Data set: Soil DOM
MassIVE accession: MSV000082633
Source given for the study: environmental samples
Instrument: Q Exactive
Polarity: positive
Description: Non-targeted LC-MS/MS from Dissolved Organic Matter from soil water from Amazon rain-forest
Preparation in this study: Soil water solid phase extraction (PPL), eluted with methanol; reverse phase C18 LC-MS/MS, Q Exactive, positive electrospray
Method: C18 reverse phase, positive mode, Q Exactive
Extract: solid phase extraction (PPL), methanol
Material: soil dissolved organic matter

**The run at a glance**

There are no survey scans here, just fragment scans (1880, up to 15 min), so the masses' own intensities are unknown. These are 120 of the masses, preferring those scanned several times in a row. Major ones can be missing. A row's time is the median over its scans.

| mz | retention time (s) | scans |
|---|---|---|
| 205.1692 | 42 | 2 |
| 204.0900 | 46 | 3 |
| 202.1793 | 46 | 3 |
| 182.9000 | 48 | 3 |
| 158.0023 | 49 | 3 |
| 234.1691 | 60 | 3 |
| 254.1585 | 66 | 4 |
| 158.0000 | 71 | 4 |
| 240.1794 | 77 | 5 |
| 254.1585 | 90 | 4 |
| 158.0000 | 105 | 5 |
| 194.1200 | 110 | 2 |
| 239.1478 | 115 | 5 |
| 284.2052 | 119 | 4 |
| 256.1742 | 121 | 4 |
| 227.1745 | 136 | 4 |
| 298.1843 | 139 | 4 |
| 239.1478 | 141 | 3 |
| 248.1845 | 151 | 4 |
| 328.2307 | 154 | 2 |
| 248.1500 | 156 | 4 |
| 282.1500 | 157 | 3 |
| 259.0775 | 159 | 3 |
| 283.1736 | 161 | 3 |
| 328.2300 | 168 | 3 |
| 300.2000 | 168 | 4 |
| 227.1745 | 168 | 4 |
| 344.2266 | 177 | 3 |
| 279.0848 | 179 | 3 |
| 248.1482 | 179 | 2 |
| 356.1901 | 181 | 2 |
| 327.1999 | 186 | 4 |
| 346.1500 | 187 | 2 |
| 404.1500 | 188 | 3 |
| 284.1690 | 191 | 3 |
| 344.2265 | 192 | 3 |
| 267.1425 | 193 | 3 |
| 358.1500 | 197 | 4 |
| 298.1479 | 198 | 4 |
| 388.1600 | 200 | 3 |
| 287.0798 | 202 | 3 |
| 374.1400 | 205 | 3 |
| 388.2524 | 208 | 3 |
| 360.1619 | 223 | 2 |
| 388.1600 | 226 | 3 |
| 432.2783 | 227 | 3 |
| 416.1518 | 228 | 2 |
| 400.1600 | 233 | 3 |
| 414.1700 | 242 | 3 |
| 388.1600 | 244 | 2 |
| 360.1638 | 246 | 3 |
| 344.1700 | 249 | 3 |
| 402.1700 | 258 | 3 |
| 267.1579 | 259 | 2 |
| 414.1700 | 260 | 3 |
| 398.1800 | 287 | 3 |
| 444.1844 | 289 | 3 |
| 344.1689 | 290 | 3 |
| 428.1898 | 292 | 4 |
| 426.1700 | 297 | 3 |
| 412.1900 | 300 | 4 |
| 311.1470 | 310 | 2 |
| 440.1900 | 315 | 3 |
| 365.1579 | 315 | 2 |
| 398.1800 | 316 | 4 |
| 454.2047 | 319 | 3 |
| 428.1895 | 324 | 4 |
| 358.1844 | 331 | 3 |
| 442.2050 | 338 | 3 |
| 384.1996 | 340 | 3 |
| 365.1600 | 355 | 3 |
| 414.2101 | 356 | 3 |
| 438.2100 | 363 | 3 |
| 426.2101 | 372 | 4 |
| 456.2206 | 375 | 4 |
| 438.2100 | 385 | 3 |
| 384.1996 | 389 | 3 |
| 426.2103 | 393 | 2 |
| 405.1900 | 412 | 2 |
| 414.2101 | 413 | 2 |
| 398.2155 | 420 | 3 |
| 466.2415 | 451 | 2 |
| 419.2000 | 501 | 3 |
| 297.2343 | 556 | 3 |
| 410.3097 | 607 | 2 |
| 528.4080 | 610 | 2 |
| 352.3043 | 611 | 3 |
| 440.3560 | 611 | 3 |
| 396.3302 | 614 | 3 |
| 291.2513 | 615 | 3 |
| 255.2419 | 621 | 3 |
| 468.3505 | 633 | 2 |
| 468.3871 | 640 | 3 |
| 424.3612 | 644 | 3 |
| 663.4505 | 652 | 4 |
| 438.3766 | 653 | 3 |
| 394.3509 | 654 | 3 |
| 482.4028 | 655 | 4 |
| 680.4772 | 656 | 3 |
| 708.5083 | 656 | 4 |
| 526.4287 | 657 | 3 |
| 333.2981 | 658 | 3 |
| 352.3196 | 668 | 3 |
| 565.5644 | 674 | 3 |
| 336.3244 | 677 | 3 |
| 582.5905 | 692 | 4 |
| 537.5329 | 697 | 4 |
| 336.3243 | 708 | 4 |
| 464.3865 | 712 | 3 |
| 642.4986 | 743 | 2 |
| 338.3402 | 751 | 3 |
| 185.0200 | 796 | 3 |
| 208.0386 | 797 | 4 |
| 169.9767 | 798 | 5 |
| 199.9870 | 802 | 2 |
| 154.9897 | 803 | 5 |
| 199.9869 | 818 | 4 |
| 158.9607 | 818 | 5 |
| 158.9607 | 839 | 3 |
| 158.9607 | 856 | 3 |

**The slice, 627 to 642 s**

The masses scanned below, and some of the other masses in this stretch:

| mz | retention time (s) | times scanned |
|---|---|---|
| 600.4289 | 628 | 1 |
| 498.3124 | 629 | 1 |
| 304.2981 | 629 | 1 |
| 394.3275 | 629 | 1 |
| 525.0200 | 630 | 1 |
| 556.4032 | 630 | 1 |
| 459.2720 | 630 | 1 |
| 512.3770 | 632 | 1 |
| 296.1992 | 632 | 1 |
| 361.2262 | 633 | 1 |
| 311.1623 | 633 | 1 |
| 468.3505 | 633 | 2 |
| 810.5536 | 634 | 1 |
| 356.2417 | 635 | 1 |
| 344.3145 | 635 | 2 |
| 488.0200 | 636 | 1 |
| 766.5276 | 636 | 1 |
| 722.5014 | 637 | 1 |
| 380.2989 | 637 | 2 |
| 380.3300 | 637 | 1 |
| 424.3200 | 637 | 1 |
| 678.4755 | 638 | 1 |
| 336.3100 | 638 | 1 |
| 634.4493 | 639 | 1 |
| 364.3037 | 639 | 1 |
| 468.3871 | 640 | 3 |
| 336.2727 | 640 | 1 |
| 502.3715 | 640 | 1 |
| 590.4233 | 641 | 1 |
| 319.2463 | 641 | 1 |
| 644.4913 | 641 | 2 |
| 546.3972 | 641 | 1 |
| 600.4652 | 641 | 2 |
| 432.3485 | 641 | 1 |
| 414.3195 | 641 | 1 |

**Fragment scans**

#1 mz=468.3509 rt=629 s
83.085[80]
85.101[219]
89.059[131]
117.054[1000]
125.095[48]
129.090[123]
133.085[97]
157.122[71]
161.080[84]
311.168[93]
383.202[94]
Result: [M+NH4]+ of C23H46O8; probably CCCCCCCCCCOCCOCCOCCOCCOCCOCC(=O)OC or a near isomer. Class: Carboxylic acids and derivatives.
Fragment ions: 311.168 C13H27O8+ | 161.080 C7H13O4+ | 157.122 C9H17O2+ | 133.085 C6H13O3+ | 129.090 C7H13O2+ | 125.095 C8H13O+ | 117.054 C5H9O3+ | 89.059 C4H9O2+ | 85.101 C6H13+ | 83.085 C6H11+

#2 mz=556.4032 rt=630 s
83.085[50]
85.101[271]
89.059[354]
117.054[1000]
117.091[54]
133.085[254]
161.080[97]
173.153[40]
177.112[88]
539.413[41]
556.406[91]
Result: Tentatively CCCCCCCCCCOCCOCCOCCOCCOCCOCCOCCOCC(=O)OC or a related isomer (C27H54O10, [M+NH4]+). Class: Carboxylic acids and derivatives.
Fragment ions: 556.406 C27H58NO10+ precursor | 177.112 C8H17O4+ | 173.153 C10H21O2+ | 161.080 C7H13O4+ | 133.085 C6H13O3+ | 117.091 C6H13O2+ | 117.054 C5H9O3+ | 89.059 C4H9O2+ | 85.101 C6H13+ | 83.085 C6H11+

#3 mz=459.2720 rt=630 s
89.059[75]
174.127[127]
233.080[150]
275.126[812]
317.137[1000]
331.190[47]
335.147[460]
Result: Ion formula probably C27H39O6+.
Fragment ions: 335.147 C18H23O6+ | 317.137 C18H21O5+ | 275.126 C16H19O4+ | 233.080 C13H13O4+

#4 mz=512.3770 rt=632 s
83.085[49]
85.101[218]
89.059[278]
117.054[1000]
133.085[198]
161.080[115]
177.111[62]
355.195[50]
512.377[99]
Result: [M+NH4]+ of C25H50O9; probably CCCCCCCCCCOCCOCCOCCOCCOCCOCCOCC(=O)OC or a near isomer. Class: Carboxylic acids and derivatives.
Fragment ions: 512.377 C25H54NO9+ precursor | 355.195 C15H31O9+ | 177.111 C8H17O4+ | 161.080 C7H13O4+ | 133.085 C6H13O3+ | 117.054 C5H9O3+ | 89.059 C4H9O2+ | 85.101 C6H13+ | 83.085 C6H11+

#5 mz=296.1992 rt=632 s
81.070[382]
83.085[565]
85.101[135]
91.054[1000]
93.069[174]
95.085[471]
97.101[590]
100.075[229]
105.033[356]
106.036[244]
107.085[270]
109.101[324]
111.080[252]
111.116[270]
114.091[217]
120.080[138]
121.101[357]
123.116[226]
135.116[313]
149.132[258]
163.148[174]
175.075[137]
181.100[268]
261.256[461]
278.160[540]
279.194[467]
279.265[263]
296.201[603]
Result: Ion formula probably C20H26NO+.
Fragment ions: 296.201 C20H26NO+ precursor | 181.100 C14H13+ | 163.148 C12H19+ | 149.132 C11H17+ | 135.116 C10H15+ | 123.116 C9H15+ | 121.101 C9H13+ | 120.080 C8H10N+ | 114.091 C6H12NO+ | 111.116 C8H15+ | 111.080 C7H11O+ | 109.101 C8H13+ | 107.085 C8H11+ | 105.033 C7H5O+ | 100.075 C5H10NO+ | 97.101 C7H13+ | 95.085 C7H11+ | 93.069 C7H9+ | 91.054 C7H7+ | 85.101 C6H13+ | 83.085 C6H11+ | 81.070 C6H9+

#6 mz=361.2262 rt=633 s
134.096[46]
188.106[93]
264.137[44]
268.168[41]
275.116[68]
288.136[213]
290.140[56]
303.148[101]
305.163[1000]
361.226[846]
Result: Ion formula probably C24H29N2O+. Another ion of the same compound would help confirm this.
Fragment ions: 361.226 C24H29N2O+ precursor | 305.163 C20H21N2O+ | 303.148 C20H19N2O+ | 288.136 C20H18NO+ | 275.116 C18H15N2O+ | 268.168 C18H22NO+ | 264.137 C18H18NO+ | 188.106 C12H14NO+ | 134.096 C9H12N+

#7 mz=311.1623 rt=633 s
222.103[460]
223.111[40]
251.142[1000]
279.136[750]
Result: Composition C20H23O3+; not identified further.
Fragment ions: 279.136 C19H19O2+ | 251.142 C18H19O+ | 223.111 C16H15O+ | 222.103 C16H14O+•

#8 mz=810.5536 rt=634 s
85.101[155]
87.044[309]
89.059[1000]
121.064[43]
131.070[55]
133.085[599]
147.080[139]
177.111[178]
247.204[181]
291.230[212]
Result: Tentatively CCCCCCCCCc1ccc(OCCOCCOCCOCCOCCOCCOCCOCCOCCOCCOCCOCCOCCO)cc1 or a related isomer (C41H76O14, [M+NH4]+).
Structure candidates for C41H76O14 [M+NH4]+, most likely first: CCCCCCCCCc1ccc(OCCOCCOCCOCCOCCOCCOCCOCCOCCOCCOCCOCCOCCO)cc1 0.23 | CCCCCCC(C)(C)c1ccc(OCCOCCOCCOCCOCCOCCOCCOCCOCCOCCOCCOCCOCCO)cc1 0.05 | CCC(C)CCC(CC)c1ccc(OCCOCCOCCOCCOCCOCCOCCOCCOCCOCCOCCOCCOCCO)cc1 0.05 | CCCCCC(C)(CC)c1ccc(OCCOCCOCCOCCOCCOCCOCCOCCOCCOCCOCCOCCOCCO)cc1 0.03 | something else 0.64
Fragment ions: 291.230 C19H31O2+ | 247.204 C17H27O+ | 177.111 C8H17O4+ | 147.080 C10H11O+ | 133.085 C6H13O3+ | 131.070 C6H11O3+ | 121.064 C8H9O+ | 89.059 C4H9O2+ | 87.044 C4H7O2+ | 85.101 C6H13+

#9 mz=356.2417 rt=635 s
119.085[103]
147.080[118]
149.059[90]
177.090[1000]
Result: Composition C19H34NO5+; not identified further. Class: Benzodioxoles.
Fragment ions: 177.090 C11H13O2+ | 149.059 C9H9O2+ | 147.080 C10H11O+ | 119.085 C9H11+

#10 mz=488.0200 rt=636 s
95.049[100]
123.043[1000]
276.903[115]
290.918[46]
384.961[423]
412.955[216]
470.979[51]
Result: Fragments with one fitting formula: 123.043 C7H7O2+, 95.049 C6H7O+.

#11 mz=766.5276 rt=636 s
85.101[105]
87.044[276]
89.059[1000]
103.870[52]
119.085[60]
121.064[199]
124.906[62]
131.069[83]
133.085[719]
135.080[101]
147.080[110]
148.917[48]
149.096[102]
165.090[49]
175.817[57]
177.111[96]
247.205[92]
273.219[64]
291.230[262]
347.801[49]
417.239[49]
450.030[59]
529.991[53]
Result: Tentatively CCCCCCCCCc1ccc(OCCOCCOCCOCCOCCOCCOCCOCCOCCOCCOCCOCCO)cc1 or a related isomer (C39H72O13, [M+NH4]+).
Structure candidates for C39H72O13 [M+NH4]+, most likely first: CCCCCCCCCc1ccc(OCCOCCOCCOCCOCCOCCOCCOCCOCCOCCOCCOCCO)cc1 0.33 | CCCCCCC(C)(C)c1ccc(OCCOCCOCCOCCOCCOCCOCCOCCOCCOCCOCCOCCO)cc1 0.04 | something else 0.63
Fragment ions: 291.230 C19H31O2+ | 247.205 C17H27O+ | 177.111 C8H17O4+ | 165.090 C10H13O2+ | 149.096 C10H13O+ | 147.080 C10H11O+ | 135.080 C9H11O+ | 133.085 C6H13O3+ | 131.069 C6H11O3+ | 121.064 C8H9O+ | 119.085 C9H11+ | 89.059 C4H9O2+ | 87.044 C4H7O2+ | 85.101 C6H13+

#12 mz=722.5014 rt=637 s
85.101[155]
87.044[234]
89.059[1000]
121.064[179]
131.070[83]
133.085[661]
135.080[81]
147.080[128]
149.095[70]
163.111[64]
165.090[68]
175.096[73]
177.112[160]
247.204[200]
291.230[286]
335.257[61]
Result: Tentatively CCCCCCCCCc1ccc(OCCOCCOCCOCCOCCOCCOCCOCCOCCOCCOCCO)cc1 or a related isomer (C37H68O12, [M+NH4]+). Class: Phenol ethers.
Structure candidates for C37H68O12 [M+NH4]+, most likely first: CCCCCCCCCc1ccc(OCCOCCOCCOCCOCCOCCOCCOCCOCCOCCOCCO)cc1 0.37 | CCCCCCC(C)(C)c1ccc(OCCOCCOCCOCCOCCOCCOCCOCCOCCOCCOCCO)cc1 0.11 | CCC(C)CCC(CC)c1ccc(OCCOCCOCCOCCOCCOCCOCCOCCOCCOCCOCCO)cc1 0.06 | something else 0.46
Fragment ions: 335.257 C21H35O3+ | 291.230 C19H31O2+ | 247.204 C17H27O+ | 177.112 C8H17O4+ | 175.096 C8H15O4+ | 165.090 C10H13O2+ | 163.111 C11H15O+ | 149.095 C10H13O+ | 147.080 C10H11O+ | 135.080 C9H11O+ | 133.085 C6H13O3+ | 131.070 C6H11O3+ | 121.064 C8H9O+ | 89.059 C4H9O2+ | 87.044 C4H7O2+ | 85.101 C6H13+

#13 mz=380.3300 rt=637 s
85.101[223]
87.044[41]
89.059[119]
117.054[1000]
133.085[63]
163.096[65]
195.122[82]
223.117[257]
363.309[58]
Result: Fragments with one fitting formula: 163.096 C7H15O4+, 133.085 C6H13O3+, 117.054 C5H9O3+, 89.059 C4H9O2+, 85.101 C6H13+.

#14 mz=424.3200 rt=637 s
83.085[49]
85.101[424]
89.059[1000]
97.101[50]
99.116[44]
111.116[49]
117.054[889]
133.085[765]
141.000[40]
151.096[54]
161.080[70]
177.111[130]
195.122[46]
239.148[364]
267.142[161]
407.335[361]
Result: Fragments with one fitting formula: 161.080 C7H13O4+, 151.096 C6H15O4+, 133.085 C6H13O3+, 117.054 C5H9O3+, 97.101 C7H13+, 89.059 C4H9O2+, 85.101 C6H13+.

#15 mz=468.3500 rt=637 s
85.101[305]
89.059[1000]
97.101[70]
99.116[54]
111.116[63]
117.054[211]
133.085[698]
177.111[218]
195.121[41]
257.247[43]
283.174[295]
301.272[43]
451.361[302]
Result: Likely formula C23H46O8 ([M+NH4]+, ion C23H50NO8+).
Structure candidates for C23H46O8 [M+NH4]+, most likely first: CCCCCCCCCCOCCOCCOCCOCCOCCOCC(=O)OC 0.16 | something else 0.84
Fragment ions: 301.272 C18H37O3+ | 283.174 C12H27O7+ | 257.247 C16H33O2+ | 195.121 C8H19O5+ | 177.111 C8H17O4+ | 133.085 C6H13O3+ | 117.054 C5H9O3+ | 111.116 C8H15+ | 99.116 C7H15+ | 97.101 C7H13+ | 89.059 C4H9O2+ | 85.101 C6H13+

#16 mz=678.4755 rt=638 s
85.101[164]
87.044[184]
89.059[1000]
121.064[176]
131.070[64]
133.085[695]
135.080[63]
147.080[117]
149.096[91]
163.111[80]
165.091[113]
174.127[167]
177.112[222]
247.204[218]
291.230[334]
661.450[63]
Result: Tentatively CCCCCCCCCc1ccc(OCCOCCOCCOCCOCCOCCOCCOCCOCCOCCO)cc1 or a related isomer (C35H64O11, [M+NH4]+). Class: Phenol ethers.
Structure candidates for C35H64O11 [M+NH4]+, most likely first: CCCCCCCCCc1ccc(OCCOCCOCCOCCOCCOCCOCCOCCOCCOCCO)cc1 0.18 | CCCCCCC(C)(C)c1ccc(OCCOCCOCCOCCOCCOCCOCCOCCOCCOCCO)cc1 0.14 | CC(C)CC(C)CC(C)c1ccc(OCCOCCOCCOCCOCCOCCOCCOCCOCCOCCO)cc1 0.06 | something else 0.62
Fragment ions: 661.450 C35H65O11+ | 291.230 C19H31O2+ | 247.204 C17H27O+ | 177.112 C8H17O4+ | 174.127 C12H16N+ | 165.091 C10H13O2+ | 163.111 C11H15O+ | 149.096 C10H13O+ | 147.080 C10H11O+ | 135.080 C9H11O+ | 133.085 C6H13O3+ | 131.070 C6H11O3+ | 121.064 C8H9O+ | 89.059 C4H9O2+ | 87.044 C4H7O2+ | 85.101 C6H13+

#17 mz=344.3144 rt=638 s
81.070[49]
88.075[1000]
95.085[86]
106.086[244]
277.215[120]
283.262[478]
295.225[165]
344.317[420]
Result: Likely formula C20H41NO3 ([M+H]+, ion C20H42NO3+). Class: Fatty Acyls.
Structure candidates for C20H41NO3 [M+H]+, most likely first: N,N-bis(2-hydroxyethyl)hexadecanamide, CCCCCCCCCCCCCCCC(=O)N(CCO)CCO 0.45 | 2-(2-hydroxyethylamino)ethyl hexadecanoate, CCCCCCCCCCCCCCCC(=O)OCCNCCO (in silico) 0.05 | something else 0.50
Fragment ions: 344.317 C20H42NO3+ precursor | 283.262 C18H35O2+ | 106.086 C4H12NO2+ | 95.085 C7H11+ | 88.075 C4H10NO+ | 81.070 C6H9+

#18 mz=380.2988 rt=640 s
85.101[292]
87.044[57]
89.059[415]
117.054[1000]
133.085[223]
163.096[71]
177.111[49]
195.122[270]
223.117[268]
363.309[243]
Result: Likely formula C19H38O6 ([M+NH4]+, ion C19H42NO6+).
Structure candidates for C19H38O6 [M+NH4]+, most likely first: methyl 2-[2-[2-(2-decoxyethoxy)ethoxy]ethoxy]acetate, CCCCCCCCCCOCCOCCOCCOCC(=O)OC 0.46 | something else 0.54
Fragment ions: 223.117 C9H19O6+ | 195.122 C8H19O5+ | 177.111 C8H17O4+ | 163.096 C7H15O4+ | 133.085 C6H13O3+ | 117.054 C5H9O3+ | 89.059 C4H9O2+ | 87.044 C4H7O2+ | 85.101 C6H13+

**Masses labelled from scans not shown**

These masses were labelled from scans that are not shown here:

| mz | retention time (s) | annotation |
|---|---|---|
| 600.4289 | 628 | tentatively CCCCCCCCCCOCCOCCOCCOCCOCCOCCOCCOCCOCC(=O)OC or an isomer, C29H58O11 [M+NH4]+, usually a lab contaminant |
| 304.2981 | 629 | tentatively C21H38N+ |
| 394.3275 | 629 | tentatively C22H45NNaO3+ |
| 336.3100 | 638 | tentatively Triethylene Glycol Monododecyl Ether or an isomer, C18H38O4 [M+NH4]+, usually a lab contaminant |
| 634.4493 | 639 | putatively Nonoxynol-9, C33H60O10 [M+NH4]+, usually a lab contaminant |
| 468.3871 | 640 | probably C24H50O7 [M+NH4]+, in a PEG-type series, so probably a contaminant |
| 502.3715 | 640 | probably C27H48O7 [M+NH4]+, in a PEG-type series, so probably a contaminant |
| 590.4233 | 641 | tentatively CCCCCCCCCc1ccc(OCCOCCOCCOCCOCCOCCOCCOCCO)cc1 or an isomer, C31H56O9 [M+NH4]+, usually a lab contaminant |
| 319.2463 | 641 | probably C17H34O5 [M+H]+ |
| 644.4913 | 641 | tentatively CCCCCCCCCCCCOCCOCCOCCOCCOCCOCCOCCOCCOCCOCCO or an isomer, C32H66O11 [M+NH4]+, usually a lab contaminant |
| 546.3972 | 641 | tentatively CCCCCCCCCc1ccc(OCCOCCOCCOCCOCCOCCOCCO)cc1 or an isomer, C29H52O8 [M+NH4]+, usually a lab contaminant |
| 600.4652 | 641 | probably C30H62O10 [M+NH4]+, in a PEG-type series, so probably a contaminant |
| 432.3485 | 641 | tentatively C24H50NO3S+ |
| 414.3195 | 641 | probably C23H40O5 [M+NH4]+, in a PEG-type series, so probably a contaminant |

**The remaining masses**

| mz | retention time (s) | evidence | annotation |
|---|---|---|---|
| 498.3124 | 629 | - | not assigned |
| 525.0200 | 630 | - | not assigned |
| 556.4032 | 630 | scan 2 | tentatively CCCCCCCCCCOCCOCCOCCOCCOCCOCCOCCOCC(=O)OC or an isomer, C27H54O10 [M+NH4]+, usually a lab contaminant |
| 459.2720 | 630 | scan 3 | tentatively C27H39O6+ |
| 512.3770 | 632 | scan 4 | likely CCCCCCCCCCOCCOCCOCCOCCOCCOCCOCC(=O)OC or an isomer, C25H50O9 [M+NH4]+, usually a lab contaminant |
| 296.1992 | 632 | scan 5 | tentatively C20H26NO+ |
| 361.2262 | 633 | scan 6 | tentatively C24H29N2O+ |
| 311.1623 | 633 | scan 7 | C20H23O3+ |
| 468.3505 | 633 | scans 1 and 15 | likely CCCCCCCCCCOCCOCCOCCOCCOCCOCC(=O)OC or an isomer, C23H46O8 [M+NH4]+, usually a lab contaminant |
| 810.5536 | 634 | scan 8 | tentatively CCCCCCCCCc1ccc(OCCOCCOCCOCCOCCOCCOCCOCCOCCOCCOCCOCCOCCO)cc1 or an isomer, C41H76O14 [M+NH4]+, usually a lab contaminant |
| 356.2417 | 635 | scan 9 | C19H34NO5+ |
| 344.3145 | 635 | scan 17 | probably C20H41NO3 [M+H]+ |
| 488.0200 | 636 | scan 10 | not assigned |
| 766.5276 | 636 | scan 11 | tentatively CCCCCCCCCc1ccc(OCCOCCOCCOCCOCCOCCOCCOCCOCCOCCOCCOCCO)cc1 or an isomer, C39H72O13 [M+NH4]+, usually a lab contaminant |
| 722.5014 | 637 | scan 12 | tentatively CCCCCCCCCc1ccc(OCCOCCOCCOCCOCCOCCOCCOCCOCCOCCOCCO)cc1 or an isomer, C37H68O12 [M+NH4]+, usually a lab contaminant |
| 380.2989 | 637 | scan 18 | probably C19H38O6 [M+NH4]+, in a PEG-type series, so probably a contaminant |
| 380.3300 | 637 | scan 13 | not assigned |
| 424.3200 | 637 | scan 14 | not assigned |
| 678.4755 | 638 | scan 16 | tentatively CCCCCCCCCc1ccc(OCCOCCOCCOCCOCCOCCOCCOCCOCCOCCO)cc1 or an isomer, C35H64O11 [M+NH4]+, usually a lab contaminant |
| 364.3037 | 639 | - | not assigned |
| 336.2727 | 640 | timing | probably [M+NH4]+ of the molecule that gives 319.2463 (C17H34O5) |

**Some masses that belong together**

- At 641 s, 2 masses probably come from one molecule, C17H34O5: 319.2463 [M+H]+ and 336.2727 [M+NH4]+.